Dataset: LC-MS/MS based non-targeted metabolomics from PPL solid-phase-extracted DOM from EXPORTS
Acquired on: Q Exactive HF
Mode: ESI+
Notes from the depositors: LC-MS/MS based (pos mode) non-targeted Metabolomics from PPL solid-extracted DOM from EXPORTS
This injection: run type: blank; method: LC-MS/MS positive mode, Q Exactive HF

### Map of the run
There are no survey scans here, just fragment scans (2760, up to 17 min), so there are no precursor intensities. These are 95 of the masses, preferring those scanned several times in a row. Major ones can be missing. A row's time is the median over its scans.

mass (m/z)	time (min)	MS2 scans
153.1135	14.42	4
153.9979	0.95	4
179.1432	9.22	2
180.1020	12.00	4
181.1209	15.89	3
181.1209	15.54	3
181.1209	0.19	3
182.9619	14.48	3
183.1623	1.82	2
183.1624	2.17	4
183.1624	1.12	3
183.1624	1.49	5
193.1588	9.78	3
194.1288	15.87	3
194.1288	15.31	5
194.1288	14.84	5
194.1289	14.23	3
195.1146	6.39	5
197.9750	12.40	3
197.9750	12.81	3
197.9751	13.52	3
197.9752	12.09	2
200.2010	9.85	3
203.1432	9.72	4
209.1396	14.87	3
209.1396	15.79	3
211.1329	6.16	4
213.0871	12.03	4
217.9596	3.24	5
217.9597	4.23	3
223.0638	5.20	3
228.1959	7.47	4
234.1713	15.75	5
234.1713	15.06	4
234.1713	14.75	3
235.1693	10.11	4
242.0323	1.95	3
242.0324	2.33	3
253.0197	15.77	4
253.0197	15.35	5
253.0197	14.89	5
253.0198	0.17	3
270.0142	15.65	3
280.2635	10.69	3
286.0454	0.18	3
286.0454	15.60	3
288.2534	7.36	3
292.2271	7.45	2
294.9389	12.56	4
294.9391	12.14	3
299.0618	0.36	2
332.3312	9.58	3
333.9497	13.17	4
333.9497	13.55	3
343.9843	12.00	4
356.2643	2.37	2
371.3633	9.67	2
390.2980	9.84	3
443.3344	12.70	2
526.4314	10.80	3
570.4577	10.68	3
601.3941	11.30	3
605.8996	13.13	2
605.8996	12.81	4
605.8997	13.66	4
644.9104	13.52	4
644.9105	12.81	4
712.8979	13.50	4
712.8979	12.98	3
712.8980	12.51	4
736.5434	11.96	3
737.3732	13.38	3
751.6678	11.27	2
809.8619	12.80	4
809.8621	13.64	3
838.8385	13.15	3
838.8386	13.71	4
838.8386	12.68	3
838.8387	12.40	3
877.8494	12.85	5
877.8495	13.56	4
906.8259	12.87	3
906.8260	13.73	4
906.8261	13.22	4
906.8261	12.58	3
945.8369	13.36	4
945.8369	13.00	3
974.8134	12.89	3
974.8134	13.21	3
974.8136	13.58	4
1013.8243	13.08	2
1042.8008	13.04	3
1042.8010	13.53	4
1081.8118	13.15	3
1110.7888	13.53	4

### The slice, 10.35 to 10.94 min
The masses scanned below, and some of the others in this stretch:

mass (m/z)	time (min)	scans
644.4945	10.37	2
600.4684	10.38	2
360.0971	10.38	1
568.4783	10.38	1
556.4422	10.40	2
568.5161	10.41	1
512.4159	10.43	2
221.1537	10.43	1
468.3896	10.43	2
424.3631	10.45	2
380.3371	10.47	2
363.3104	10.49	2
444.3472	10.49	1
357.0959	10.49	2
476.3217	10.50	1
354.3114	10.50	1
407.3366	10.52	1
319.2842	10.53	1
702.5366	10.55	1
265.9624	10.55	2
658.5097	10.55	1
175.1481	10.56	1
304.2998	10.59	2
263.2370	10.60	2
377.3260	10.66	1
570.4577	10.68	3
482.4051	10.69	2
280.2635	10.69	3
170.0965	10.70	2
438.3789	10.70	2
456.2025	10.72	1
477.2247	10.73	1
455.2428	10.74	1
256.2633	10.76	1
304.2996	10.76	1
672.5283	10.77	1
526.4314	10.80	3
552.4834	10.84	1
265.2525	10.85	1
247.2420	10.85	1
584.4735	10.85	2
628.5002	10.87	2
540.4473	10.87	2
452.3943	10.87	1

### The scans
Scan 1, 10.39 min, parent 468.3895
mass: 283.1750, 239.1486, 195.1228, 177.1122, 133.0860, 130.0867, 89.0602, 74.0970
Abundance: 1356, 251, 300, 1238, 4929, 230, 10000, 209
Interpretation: Ion C24H54NO7+, likely [M+NH4]+ of C24H50O7; structure open. Likely class: Organooxygen compounds.
Structure candidates for C24H50O7 [M+NH4]+, most likely first: Hexaethylene glycol monododecyl ether, CCCCCCCCCCCCOCCOCCOCCOCCOCCOCCO (38%); CCCCCCCCCCC(C)OCCOCCOCCOCCOCCOCCO (in silico) (5%); other (57%)

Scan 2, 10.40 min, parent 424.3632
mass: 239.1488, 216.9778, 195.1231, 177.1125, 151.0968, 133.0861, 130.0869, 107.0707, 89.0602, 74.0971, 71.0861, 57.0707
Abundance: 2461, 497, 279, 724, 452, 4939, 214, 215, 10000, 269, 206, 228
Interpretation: Likely Laureth-5, CCCCCCCCCCCCOCCOCCOCCOCCOCCO or a close isomer (C22H46O6, [M+NH4]+). Likely class: Organooxygen compounds.
Peaks: 151.0968 = C6H15O4+; 239.1488 = C10H23O6+
Structure candidates for C22H46O6 [M+NH4]+, most likely first: Laureth-5, CCCCCCCCCCCCOCCOCCOCCOCCOCCO (48%); CCCCCCCCCCC(C)OCCOCCOCCOCCOCCO (17%); CCCCCCCCCC(CC)OCCOCCOCCOCCOCCO (9%); CCCCCCCC(CCCC)OCCOCCOCCOCCOCCO (4%); other (22%)

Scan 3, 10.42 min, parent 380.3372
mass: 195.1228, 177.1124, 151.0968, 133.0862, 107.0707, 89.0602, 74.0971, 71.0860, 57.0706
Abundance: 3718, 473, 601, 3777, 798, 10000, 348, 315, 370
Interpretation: [M+NH4]+ of C20H42O5; a weak lead is 3,6,9,12-Tetraoxatetracosan-1-ol, CCCCCCCCCCCCOCCOCCOCCOCCO or something close to it. Likely class: Organooxygen compounds.
Peaks: 107.0707 = C4H11O3+; 151.0968 = C6H15O4+; 195.1228 = C8H19O5+

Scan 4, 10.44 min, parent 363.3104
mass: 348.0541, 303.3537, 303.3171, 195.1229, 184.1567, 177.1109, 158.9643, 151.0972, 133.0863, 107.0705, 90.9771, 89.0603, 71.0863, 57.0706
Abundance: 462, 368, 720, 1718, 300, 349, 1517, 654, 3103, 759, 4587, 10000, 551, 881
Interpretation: Comes out with scan 3, and the two masses fit one molecule, C20H42O5, as [M+NH4]+ there and [M+H]+ here. The ion is then C20H43O5+.
Peaks: 57.0706 = C4H9+; 71.0863 = C5H11+; 107.0705 = C4H11O3+; 151.0972 = C6H15O4+; 195.1229 = C8H19O5+

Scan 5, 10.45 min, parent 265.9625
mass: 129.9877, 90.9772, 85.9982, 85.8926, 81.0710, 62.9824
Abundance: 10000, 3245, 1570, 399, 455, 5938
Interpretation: Likely inorganic or metal-containing ion.

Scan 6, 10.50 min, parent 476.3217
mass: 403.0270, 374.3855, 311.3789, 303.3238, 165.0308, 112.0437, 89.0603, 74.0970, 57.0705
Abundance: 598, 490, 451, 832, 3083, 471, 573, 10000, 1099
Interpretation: Low-mass fragments fit 89.0603 C4H9O2+, 74.0970 C4H12N+, 57.0705 C4H9+.

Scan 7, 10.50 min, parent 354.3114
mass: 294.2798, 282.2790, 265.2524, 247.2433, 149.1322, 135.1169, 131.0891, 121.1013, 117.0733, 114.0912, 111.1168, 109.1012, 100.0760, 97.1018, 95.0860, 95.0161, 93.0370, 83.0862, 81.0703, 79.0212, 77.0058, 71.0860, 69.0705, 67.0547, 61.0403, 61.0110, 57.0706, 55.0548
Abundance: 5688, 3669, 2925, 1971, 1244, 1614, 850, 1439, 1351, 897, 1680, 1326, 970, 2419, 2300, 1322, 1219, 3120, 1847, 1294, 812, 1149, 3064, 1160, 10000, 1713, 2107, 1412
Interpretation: Low-mass fragments fit 135.1169 C10H15+, 121.1013 C9H13+, 114.0912 C6H12NO+, 111.1168 C8H15+, 109.1012 C8H13+, 100.0760 C5H10NO+, 97.1018 C7H13+, 95.0860 C7H11+, 83.0862 C6H11+, 81.0703 C6H9+, 71.0860 C5H11+, 69.0705 C5H9+, 67.0547 C5H7+, 55.0548 C4H7+.

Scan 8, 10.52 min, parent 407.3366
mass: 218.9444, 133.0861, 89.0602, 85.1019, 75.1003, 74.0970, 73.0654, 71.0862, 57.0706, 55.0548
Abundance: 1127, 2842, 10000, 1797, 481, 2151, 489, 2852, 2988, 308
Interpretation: Comes out with scan 2, and together they fit one molecule, C22H46O6, as [M+NH4]+ there and [M+H]+ here. Likely Laureth-5, CCCCCCCCCCCCOCCOCCOCCOCCOCCO or a close isomer (C22H46O6, [M+H]+). Likely class: Organooxygen compounds.
Peaks: 57.0706 = C4H9+; 71.0862 = C5H11+; 73.0654 = C4H9O+; 85.1019 = C6H13+

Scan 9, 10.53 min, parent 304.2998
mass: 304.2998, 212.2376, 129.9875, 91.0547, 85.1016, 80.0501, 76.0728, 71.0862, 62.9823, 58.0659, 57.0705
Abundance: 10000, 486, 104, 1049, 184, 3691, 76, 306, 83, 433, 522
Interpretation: The ion is C21H38N+. Likely class: Pyridines and derivatives.
Peaks: 57.0705 = C4H9+; 58.0659 = C3H8N+; 71.0862 = C5H11+; 80.0501 = C5H6N+; 85.1016 = C6H13+; 91.0547 = C7H7+; 212.2376 = C14H30N+ loss of C7H8; 304.2998 = precursor

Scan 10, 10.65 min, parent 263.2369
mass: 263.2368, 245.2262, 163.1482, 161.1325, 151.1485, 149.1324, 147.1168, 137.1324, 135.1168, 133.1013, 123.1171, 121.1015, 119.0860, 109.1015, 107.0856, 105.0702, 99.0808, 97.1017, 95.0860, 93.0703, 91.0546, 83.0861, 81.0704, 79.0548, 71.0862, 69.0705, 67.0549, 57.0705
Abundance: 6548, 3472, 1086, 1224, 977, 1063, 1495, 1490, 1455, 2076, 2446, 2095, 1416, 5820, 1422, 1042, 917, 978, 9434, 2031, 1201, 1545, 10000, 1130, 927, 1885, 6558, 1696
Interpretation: The ion is C18H31O+. Likely class: Fatty Acyls.
Peaks: 57.0705 = C4H9+; 67.0549 = C5H7+; 69.0705 = C5H9+; 71.0862 = C5H11+; 79.0548 = C6H7+; 81.0704 = C6H9+; 83.0861 = C6H11+; 91.0546 = C7H7+; 93.0703 = C7H9+; 95.0860 = C7H11+; 97.1017 = C7H13+; 99.0808 = C6H11O+; 105.0702 = C8H9+; 107.0856 = C8H11+; 109.1015 = C8H13+; 119.0860 = C9H11+; 121.1015 = C9H13+; 123.1171 = C9H15+; 133.1013 = C10H13+; 135.1168 = C10H15+; 137.1324 = C10H17+; 147.1168 = C11H15+; 149.1324 = C11H17+; 151.1485 = C11H19+; 161.1325 = C12H17+; 163.1482 = C12H19+; 245.2262 = C18H29+ loss of H2O; 263.2368 = precursor

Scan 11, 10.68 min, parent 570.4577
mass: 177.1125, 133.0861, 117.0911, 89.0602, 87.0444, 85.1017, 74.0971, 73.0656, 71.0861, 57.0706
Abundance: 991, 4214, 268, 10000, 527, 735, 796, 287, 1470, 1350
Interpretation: [M+NH4]+ of C29H60O9; a weak lead is CCCCCCCCCCCCCOCCOCCOCCOCCOCCOCCOCCOCCO or something close to it. Likely class: Organooxygen compounds.
Peaks: 57.0706 = C4H9+; 71.0861 = C5H11+; 85.1017 = C6H13+; 87.0444 = C4H7O2+; 89.0602 = C4H9O2+; 133.0861 = C6H13O3+; 177.1125 = C8H17O4+

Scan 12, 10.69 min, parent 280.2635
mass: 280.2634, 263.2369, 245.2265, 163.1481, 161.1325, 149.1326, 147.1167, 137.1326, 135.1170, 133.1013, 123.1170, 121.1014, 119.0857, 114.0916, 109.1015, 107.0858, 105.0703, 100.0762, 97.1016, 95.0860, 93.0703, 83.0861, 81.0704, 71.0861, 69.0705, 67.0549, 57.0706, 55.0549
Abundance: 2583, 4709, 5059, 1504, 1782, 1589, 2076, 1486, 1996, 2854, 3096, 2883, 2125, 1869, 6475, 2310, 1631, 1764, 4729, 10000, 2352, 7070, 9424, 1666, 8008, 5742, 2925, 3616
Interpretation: Tentatively the lipid FA 18:2 amide (C18H33NO, [M+H]+).
Peaks: 55.0549 = C4H7+; 57.0706 = C4H9+; 67.0549 = C5H7+; 69.0705 = C5H9+; 71.0861 = C5H11+; 81.0704 = C6H9+; 83.0861 = C6H11+; 93.0703 = C7H9+; 95.0860 = C7H11+; 97.1016 = C7H13+; 100.0762 = C5H10NO+; 105.0703 = C8H9+; 107.0858 = C8H11+; 109.1015 = C8H13+; 114.0916 = C6H12NO+; 119.0857 = C9H11+; 121.1014 = C9H13+; 123.1170 = C9H15+; 133.1013 = C10H13+; 135.1170 = C10H15+; 137.1326 = C10H17+; 147.1167 = C11H15+; 149.1326 = C11H17+; 163.1481 = C12H19+; 245.2265 = C18H29+ loss of H2O + NH3; 263.2369 = C18H31O+ loss of NH3; 280.2634 = precursor

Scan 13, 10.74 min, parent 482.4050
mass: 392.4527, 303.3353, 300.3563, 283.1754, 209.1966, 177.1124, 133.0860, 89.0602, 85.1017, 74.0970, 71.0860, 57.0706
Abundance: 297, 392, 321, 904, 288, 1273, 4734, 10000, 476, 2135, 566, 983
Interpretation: The ion is C25H56NO7+. Likely class: Organooxygen compounds.
Peaks: 57.0706 = C4H9+; 71.0860 = C5H11+; 85.1017 = C6H13+; 283.1754 = C12H27O7+

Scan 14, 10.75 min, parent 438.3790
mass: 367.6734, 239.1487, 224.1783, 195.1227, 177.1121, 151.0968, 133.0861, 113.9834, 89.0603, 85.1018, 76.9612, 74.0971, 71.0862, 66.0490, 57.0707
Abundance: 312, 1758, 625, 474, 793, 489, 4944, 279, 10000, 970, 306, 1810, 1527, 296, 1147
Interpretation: Ion C23H52NO6+, likely [M+NH4]+ of C23H48O6; structure open. Likely class: Organooxygen compounds.
Peaks: 57.0707 = C4H9+; 71.0862 = C5H11+; 85.1018 = C6H13+; 151.0968 = C6H15O4+; 195.1227 = C8H19O5+
Structure candidates for C23H48O6 [M+NH4]+, most likely first: 2-[2-[2-[2-(2-tridecoxyethoxy)ethoxy]ethoxy]ethoxy]ethanol, CCCCCCCCCCCCCOCCOCCOCCOCCOCCO (19%); CCCCCCCCCCCC(C)OCCOCCOCCOCCOCCO (in silico) (13%); other (68%)

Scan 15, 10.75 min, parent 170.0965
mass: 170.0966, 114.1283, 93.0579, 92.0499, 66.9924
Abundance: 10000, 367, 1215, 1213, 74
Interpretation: The ion is C12H12N+. Likely class: Benzene and substituted derivatives.
Peaks: 92.0499 = C6H6N+ loss of C6H6; 93.0579 = C6H7N+•; 170.0966 = precursor

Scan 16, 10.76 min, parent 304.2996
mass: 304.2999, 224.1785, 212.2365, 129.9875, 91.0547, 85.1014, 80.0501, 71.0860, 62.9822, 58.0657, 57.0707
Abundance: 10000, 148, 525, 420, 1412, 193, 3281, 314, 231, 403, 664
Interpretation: Cetylpyridinium, CCCCCCCCCCCCCCCC[n+]1ccccc1 or a close isomer (C21H38N, [M]+). Likely class: Pyridines and derivatives.
Peaks: 57.0707 = C4H9+; 58.0657 = C3H8N+; 71.0860 = C5H11+; 80.0501 = C5H6N+; 85.1014 = C6H13+; 91.0547 = C7H7+; 304.2999 = precursor

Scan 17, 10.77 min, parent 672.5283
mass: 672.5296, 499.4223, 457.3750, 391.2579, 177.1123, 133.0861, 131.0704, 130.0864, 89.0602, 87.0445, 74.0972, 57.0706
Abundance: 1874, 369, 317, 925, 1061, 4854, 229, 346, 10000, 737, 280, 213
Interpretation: Likely CCCCCCCCCCCCCCOCCOCCOCCOCCOCCOCCOCCOCCOCCOCCO or a close isomer (C34H70O11, [M+NH4]+). Likely class: Organooxygen compounds.
Peaks: 87.0445 = C4H7O2+; 89.0602 = C4H9O2+; 133.0861 = C6H13O3+; 177.1123 = C8H17O4+; 672.5296 = precursor

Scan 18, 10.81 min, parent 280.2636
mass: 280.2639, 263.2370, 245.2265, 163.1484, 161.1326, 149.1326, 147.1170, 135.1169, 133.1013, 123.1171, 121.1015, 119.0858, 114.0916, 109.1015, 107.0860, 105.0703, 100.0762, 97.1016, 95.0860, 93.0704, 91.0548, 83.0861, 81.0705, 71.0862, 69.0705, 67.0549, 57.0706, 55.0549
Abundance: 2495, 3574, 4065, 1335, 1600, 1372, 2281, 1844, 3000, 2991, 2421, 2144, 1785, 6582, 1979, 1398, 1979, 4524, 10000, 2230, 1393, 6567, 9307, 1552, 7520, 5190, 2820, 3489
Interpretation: The ion is C18H34NO+. Likely class: Fatty Acyls. May be an in-source fragment.
Peaks: 55.0549 = C4H7+; 57.0706 = C4H9+; 67.0549 = C5H7+; 69.0705 = C5H9+; 71.0862 = C5H11+; 81.0705 = C6H9+; 83.0861 = C6H11+; 91.0548 = C7H7+; 93.0704 = C7H9+; 95.0860 = C7H11+; 97.1016 = C7H13+; 100.0762 = C5H10NO+; 105.0703 = C8H9+; 107.0860 = C8H11+; 109.1015 = C8H13+; 114.0916 = C6H12NO+; 119.0858 = C9H11+; 121.1015 = C9H13+; 123.1171 = C9H15+; 133.1013 = C10H13+; 135.1169 = C10H15+; 147.1170 = C11H15+; 149.1326 = C11H17+; 163.1484 = C12H19+; 245.2265 = C18H29+ loss of H2O + NH3; 263.2370 = C18H31O+ loss of NH3; 280.2639 = precursor

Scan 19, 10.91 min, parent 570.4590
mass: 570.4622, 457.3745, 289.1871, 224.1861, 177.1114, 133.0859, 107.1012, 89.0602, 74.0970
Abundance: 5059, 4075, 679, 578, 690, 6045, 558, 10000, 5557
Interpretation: Ion formula probably C29H64NO9+. Likely class: Organooxygen compounds.
Peaks: 89.0602 = C4H9O2+; 133.0859 = C6H13O3+; 570.4622 = precursor

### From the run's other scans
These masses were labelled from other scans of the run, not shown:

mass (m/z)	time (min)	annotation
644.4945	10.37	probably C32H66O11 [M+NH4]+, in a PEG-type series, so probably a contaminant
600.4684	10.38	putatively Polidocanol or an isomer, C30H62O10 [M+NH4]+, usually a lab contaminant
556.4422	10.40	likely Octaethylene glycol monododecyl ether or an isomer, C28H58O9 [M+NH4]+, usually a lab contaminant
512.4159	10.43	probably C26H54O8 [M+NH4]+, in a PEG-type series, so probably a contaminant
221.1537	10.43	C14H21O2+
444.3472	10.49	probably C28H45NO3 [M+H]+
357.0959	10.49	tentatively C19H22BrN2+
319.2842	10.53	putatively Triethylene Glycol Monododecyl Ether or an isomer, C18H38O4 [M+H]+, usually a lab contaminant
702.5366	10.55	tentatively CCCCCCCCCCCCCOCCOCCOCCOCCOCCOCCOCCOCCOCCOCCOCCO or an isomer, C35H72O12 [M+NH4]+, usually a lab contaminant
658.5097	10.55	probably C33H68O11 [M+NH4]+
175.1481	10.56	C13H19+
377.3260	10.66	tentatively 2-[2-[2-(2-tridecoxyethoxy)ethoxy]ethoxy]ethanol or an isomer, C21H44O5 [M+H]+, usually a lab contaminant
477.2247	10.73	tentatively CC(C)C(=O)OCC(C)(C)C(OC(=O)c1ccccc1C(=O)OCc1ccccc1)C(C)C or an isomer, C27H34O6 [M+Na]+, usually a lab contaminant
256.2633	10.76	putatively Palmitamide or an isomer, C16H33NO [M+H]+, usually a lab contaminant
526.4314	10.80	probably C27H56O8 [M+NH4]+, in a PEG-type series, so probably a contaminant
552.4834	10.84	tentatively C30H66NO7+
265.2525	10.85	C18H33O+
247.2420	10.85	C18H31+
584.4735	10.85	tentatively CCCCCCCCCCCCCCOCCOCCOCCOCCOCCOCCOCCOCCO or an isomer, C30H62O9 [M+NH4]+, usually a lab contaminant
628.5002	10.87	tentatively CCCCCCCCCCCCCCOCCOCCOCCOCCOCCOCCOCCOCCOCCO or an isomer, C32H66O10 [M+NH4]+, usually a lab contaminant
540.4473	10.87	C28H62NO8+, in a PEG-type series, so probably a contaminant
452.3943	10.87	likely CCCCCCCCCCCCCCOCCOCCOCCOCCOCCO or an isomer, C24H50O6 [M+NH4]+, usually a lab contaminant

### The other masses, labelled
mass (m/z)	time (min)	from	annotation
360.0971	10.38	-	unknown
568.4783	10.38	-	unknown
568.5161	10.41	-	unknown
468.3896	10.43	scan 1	probably C24H50O7 [M+NH4]+, in a PEG-type series, so probably a contaminant
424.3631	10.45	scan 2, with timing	probably [M+NH4]+ of the molecule that gives 407.3366 (likely Laureth-5 or an isomer), usually a lab contaminant
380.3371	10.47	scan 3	tentatively 3,6,9,12-Tetraoxatetracosan-1-ol or an isomer, C20H42O5 [M+NH4]+, usually a lab contaminant
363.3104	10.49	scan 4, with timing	probably [M+H]+ of the molecule that gives 380.3371 (tentatively 3,6,9,12-Tetraoxatetracosan-1-ol or an isomer), usually a lab contaminant
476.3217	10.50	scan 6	unknown
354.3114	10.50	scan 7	unknown
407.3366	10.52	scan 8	likely Laureth-5 or an isomer, C22H46O6 [M+H]+, usually a lab contaminant
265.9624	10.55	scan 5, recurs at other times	probably an inorganic or metal-containing ion (perhaps background, or a peak's tail)
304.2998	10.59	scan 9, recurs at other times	C21H38N+ (perhaps background, or a peak's tail)
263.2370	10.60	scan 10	C18H31O+
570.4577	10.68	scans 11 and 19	tentatively CCCCCCCCCCCCCOCCOCCOCCOCCOCCOCCOCCOCCO or an isomer, C29H60O9 [M+NH4]+, usually a lab contaminant
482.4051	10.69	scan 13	C25H56NO7+, in a PEG-type series, so probably a contaminant
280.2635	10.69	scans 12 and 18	tentatively FA 18:2 amide, C18H33NO [M+H]+
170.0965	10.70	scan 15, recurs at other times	C12H12N+ (perhaps background, or a peak's tail)
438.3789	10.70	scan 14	probably C23H48O6 [M+NH4]+, in a PEG-type series, so probably a contaminant
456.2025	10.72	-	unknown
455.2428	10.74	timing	probably [M+H]+ of the molecule that gives 477.2247 (C27H34O6), usually a lab contaminant
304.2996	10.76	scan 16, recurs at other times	Cetylpyridinium or an isomer, C21H38N [M]+, usually a lab contaminant (perhaps background, or a peak's tail)
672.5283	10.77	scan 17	likely CCCCCCCCCCCCCCOCCOCCOCCOCCOCCOCCOCCOCCOCCOCCO or an isomer, C34H70O11 [M+NH4]+, usually a lab contaminant

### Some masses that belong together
- At 10.47 min, 2 masses probably come from one molecule, tentatively 3,6,9,12-Tetraoxatetracosan-1-ol or an isomer (C20H42O5), usually a lab contaminant: 380.3371 [M+NH4]+ and 363.3104 [M+H]+.
- At 10.52 min, 2 masses probably come from one molecule, likely Laureth-5 or an isomer (C22H46O6), usually a lab contaminant: 407.3366 [M+H]+ and 424.3631 [M+NH4]+.
- At 10.73 min, 2 masses probably come from one molecule, tentatively CC(C)C(=O)OCC(C)(C)C(OC(=O)c1ccccc1C(=O)OCc1ccccc1)C(C)C or an isomer (C27H34O6), usually a lab contaminant: 477.2247 [M+Na]+ and 455.2428 [M+H]+.